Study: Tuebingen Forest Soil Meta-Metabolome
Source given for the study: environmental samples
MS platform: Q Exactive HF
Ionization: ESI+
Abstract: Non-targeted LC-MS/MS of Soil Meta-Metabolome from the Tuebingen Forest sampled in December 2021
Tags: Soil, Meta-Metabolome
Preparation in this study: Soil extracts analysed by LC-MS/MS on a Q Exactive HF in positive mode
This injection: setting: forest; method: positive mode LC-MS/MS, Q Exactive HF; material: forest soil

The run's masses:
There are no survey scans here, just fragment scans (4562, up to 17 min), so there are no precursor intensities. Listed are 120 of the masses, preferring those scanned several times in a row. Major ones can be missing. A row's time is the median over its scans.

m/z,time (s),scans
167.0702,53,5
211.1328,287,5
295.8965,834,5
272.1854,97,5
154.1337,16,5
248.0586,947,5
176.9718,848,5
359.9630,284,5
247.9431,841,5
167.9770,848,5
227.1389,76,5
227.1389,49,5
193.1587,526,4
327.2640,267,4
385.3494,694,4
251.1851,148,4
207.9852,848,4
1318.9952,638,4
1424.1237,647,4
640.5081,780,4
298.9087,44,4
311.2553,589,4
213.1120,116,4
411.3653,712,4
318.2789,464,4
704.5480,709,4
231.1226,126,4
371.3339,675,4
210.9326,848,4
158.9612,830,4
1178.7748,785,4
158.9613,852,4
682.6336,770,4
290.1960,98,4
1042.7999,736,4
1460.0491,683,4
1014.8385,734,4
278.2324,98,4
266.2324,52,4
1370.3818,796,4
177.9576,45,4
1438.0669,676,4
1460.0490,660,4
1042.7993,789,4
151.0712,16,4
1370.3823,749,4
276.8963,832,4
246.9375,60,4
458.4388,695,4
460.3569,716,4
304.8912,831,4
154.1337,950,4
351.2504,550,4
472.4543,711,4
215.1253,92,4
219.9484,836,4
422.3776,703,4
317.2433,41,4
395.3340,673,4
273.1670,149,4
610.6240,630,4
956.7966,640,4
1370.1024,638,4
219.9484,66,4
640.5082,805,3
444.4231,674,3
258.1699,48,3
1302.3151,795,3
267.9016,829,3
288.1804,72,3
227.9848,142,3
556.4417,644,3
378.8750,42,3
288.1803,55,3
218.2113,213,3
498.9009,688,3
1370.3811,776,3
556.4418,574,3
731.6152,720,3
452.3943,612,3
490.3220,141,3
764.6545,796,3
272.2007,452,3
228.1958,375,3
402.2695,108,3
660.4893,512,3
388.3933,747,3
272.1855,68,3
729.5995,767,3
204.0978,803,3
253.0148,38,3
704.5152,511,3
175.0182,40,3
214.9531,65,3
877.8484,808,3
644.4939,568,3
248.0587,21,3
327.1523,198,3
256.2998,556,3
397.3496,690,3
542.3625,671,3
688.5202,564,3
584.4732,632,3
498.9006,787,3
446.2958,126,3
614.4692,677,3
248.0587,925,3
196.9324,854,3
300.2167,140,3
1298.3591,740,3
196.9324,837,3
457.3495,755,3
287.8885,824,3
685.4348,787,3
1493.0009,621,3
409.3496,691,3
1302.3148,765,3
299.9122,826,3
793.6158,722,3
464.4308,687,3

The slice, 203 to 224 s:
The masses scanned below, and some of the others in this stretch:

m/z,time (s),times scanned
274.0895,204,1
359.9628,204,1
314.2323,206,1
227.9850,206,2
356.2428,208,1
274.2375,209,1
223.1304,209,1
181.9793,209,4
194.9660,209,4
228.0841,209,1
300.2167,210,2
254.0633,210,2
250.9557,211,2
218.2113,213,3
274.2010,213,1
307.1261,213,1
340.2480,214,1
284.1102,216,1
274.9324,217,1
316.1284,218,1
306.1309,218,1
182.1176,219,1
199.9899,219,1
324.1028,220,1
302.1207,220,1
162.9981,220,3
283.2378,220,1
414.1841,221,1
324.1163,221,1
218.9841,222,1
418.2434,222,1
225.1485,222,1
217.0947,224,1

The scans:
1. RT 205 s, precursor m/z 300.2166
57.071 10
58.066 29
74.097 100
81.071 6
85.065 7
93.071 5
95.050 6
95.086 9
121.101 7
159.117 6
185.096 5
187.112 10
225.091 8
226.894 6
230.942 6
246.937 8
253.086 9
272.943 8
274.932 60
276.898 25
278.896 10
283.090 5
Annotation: Ion formula C16H30NO4+; adduct and structure open.
Peak assignments: 57.071: C4H9+; 81.071: C6H9+; 85.065: C5H9O+; 93.071: C7H9+; 95.050: C6H7O+; 95.086: C7H11+; 121.101: C9H13+; 159.117: C12H15+; 187.112: C13H15O+

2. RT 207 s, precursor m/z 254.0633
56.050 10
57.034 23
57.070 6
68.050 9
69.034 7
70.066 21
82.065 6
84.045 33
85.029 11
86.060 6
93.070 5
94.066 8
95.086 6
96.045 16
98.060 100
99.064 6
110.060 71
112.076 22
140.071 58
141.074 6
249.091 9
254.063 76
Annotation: Formula candidates: C9H13NNaO6+ 0.36. By mass alone: 140.071 C7H10NO2+, 112.076 C6H10NO+, 110.060 C6H8NO+, 98.060 C5H8NO+, 96.045 C5H6NO+, 94.066 C6H8N+, 86.060 C4H8NO+, 85.029 C4H5O2+, 84.045 C4H6NO+, 82.065 C5H8N+, 70.066 C4H8N+, 69.034 C4H5O+, 68.050 C4H6N+, 57.070 C4H9+, 57.034 C3H5O+.

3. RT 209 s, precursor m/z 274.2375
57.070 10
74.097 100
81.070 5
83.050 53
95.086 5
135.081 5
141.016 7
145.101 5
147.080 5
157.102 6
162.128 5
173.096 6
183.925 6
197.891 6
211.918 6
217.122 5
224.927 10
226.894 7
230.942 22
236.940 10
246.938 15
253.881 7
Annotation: C15H32NO3+; most likely C15H31NO3 as [M+H]+. No structure assigned.
Peak assignments: 57.070: C4H9+; 74.097: C4H12N+; 81.070: C6H9+; 83.050: C5H7O+; 95.086: C7H11+; 135.081: C9H11O+

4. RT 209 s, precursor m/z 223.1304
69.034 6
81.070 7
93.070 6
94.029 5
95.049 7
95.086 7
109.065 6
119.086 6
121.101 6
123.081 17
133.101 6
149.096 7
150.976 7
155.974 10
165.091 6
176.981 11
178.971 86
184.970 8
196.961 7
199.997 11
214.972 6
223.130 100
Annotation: Best ion formula, uncertain: C11H20NaO3+. This spectrum alone may not be enough to confirm it.

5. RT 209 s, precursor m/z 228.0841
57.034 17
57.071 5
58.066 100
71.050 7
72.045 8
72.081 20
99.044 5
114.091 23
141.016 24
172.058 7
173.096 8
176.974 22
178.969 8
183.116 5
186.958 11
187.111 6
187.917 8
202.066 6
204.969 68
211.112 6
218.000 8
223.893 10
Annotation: By mass alone: 114.091 C6H12NO+, 99.044 C5H7O2+, 72.081 C4H10N+, 72.045 C3H6NO+, 71.050 C4H7O+.

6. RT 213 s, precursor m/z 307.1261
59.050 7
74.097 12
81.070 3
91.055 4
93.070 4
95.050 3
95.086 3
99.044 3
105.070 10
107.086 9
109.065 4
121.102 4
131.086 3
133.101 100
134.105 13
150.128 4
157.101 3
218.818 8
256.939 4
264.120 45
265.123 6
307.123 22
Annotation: Precursor loses HNCO to 264.120. By mass alone: 107.086 C8H11+, 105.070 C8H9+, 74.097 C4H12N+.

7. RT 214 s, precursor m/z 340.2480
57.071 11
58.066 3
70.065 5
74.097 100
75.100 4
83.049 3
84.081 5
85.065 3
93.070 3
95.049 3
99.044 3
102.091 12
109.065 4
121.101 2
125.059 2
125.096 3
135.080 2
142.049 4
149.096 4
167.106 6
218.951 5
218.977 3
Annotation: Ion formula C19H34NO4+; adduct and structure open.
Peak assignments: 57.071: C4H9+; 149.096: C10H13O+; 167.106: C10H15O2+

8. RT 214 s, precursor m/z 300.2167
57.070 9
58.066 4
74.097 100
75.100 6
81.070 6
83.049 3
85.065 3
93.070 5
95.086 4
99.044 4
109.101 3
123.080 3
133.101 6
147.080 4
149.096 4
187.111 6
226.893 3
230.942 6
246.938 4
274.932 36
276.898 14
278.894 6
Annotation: Ion formula C16H30NO4+; adduct and structure open.
Peak assignments: 57.070: C4H9+; 81.070: C6H9+; 93.070: C7H9+; 95.086: C7H11+; 133.101: C10H13+; 149.096: C10H13O+

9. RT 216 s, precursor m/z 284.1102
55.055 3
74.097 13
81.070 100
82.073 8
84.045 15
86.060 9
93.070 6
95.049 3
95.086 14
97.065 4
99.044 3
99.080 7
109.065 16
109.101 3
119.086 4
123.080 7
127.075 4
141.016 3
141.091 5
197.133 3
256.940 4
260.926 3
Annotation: Formula candidates: C17H18NOS+ 0.57; C11H19NNaO6+ 0.14. If right, neutral C17H17NOS, [M+H]+. If C17H18NOS+: fragment formulas: 123.080 C8H11O+, 109.065 C7H9O+, 99.080 C6H11O+, 95.086 C7H11+, 93.070 C7H9+, 86.060 C4H8NO+, 84.045 C4H6NO+, 81.070 C6H9+.

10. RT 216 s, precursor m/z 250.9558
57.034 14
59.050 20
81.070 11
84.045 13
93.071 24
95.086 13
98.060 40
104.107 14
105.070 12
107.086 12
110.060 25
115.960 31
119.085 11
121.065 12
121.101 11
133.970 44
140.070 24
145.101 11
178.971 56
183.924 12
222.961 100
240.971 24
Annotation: Precursor loses CO to 222.961.

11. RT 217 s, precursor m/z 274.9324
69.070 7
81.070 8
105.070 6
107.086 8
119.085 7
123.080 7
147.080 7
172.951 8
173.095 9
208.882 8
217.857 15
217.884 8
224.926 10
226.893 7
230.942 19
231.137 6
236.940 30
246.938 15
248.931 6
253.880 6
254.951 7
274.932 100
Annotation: Precursor loses CO to 246.938. By mass alone: 69.070 C5H9+.

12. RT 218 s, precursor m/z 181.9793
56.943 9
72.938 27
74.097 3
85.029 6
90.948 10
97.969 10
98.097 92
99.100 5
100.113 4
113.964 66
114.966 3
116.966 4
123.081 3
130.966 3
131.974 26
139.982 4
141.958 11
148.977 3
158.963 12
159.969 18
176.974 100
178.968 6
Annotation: Reads as inorganic or metal-containing ion.

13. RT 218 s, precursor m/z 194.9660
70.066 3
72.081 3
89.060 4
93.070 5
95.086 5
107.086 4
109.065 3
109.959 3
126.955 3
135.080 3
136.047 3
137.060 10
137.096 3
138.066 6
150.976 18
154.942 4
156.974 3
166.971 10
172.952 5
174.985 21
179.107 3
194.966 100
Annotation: Precursor loses CO to 166.971, CO2 to 150.976.

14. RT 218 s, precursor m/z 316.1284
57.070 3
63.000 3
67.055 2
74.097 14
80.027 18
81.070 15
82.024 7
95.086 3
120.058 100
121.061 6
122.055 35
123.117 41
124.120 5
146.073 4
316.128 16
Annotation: By mass alone: 123.117 C9H15+, 81.070 C6H9+, 74.097 C4H12N+.

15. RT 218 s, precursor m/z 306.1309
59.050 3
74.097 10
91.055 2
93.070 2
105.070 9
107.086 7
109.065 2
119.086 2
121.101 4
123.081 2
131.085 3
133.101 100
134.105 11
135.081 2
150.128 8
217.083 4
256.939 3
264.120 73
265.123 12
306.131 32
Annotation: By mass alone: 150.128 C10H16N+, 133.101 C10H13+, 107.086 C8H11+, 105.070 C8H9+, 74.097 C4H12N+.

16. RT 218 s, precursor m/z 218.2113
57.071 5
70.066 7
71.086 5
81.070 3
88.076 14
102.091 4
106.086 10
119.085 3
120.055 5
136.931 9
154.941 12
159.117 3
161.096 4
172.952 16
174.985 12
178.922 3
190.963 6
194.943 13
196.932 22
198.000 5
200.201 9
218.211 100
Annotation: Ion formula C12H28NO2+; adduct and structure open.

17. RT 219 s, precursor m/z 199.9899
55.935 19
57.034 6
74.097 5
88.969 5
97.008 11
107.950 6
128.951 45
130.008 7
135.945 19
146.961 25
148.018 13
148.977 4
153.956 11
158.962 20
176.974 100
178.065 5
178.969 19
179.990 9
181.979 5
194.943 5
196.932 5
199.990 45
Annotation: Reads as inorganic or metal-containing ion.

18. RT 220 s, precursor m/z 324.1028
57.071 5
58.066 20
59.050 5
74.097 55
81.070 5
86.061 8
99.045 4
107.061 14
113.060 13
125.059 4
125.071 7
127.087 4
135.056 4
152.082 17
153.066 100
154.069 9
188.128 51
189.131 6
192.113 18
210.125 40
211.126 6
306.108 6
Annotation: By mass alone: 152.082 C7H10N3O+, 125.071 C6H9N2O+, 113.060 C6H9O2+, 107.061 C6H7N2+, 86.061 C4H8NO+, 74.097 C4H12N+.

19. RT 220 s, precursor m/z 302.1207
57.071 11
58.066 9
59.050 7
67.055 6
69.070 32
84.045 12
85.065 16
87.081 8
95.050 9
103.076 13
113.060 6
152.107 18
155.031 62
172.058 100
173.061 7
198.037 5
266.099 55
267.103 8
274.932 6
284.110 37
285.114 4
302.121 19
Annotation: Precursor loses H2O to 284.110, 2 H2O to 266.099. By mass alone: 113.060 C6H9O2+, 103.076 C5H11O2+, 95.050 C6H7O+, 87.081 C5H11O+, 85.065 C5H9O+, 84.045 C4H6NO+, 69.070 C5H9+, 67.055 C5H7+, 58.066 C3H8N+.

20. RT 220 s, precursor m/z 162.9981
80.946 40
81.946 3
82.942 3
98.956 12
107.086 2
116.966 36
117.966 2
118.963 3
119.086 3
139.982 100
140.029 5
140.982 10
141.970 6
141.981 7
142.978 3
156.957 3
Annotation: Reads as inorganic or metal-containing ion.

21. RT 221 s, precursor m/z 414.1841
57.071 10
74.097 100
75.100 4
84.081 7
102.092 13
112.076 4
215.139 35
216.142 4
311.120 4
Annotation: By mass alone: 102.092 C5H12NO+, 84.081 C5H10N+, 74.097 C4H12N+.

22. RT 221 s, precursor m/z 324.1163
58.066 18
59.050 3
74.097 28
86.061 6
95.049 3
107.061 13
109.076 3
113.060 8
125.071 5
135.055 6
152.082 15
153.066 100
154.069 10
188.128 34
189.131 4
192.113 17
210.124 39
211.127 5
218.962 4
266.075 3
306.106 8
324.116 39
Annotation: By mass alone: 152.082 C7H10N3O+, 113.060 C6H9O2+, 107.061 C6H7N2+, 86.061 C4H8NO+, 74.097 C4H12N+.

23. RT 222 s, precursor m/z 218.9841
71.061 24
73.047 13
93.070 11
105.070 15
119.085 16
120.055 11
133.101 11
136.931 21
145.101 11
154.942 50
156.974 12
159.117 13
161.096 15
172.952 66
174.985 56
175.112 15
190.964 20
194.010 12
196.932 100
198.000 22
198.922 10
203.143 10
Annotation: Not annotated.

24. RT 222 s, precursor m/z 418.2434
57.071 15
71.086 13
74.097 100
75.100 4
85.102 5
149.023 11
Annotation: Best ion formula, uncertain: C20H36NO8+. This ion alone may not settle the call.
Peak assignments: 57.071: C4H9+; 71.086: C5H11+; 74.097: C4H12N+; 85.102: C6H13+; 149.023: C8H5O3+

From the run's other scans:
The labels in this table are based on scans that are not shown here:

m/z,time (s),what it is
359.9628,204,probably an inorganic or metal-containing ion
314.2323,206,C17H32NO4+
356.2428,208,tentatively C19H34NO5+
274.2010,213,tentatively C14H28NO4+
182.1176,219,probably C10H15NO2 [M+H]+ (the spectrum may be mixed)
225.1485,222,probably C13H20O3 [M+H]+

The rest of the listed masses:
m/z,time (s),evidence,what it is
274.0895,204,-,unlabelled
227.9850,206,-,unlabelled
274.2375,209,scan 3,probably C15H31NO3 [M+H]+
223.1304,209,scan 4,tentatively C11H20NaO3+
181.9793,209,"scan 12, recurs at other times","probably an inorganic or metal-containing ion (perhaps background, or a peak's tail)"
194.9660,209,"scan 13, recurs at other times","unlabelled (perhaps background, or a peak's tail)"
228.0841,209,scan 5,unlabelled
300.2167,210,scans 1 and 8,C16H30NO4+
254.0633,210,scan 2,unlabelled
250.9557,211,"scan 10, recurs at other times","unlabelled (perhaps background, or a peak's tail)"
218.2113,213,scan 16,probably C12H28NO2+
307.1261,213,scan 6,unlabelled
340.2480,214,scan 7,C19H34NO4+
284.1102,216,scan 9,unlabelled
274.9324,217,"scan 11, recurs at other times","unlabelled (perhaps background, or a peak's tail)"
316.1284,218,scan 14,unlabelled
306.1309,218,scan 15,unlabelled
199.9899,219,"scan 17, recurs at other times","probably an inorganic or metal-containing ion (perhaps background, or a peak's tail)"
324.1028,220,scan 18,unlabelled
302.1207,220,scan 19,unlabelled
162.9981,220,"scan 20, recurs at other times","probably an inorganic or metal-containing ion (perhaps background, or a peak's tail)"
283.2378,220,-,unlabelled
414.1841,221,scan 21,unlabelled
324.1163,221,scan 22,unlabelled
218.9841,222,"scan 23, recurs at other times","unlabelled (perhaps background, or a peak's tail)"
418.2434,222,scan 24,tentatively C20H36NO8+
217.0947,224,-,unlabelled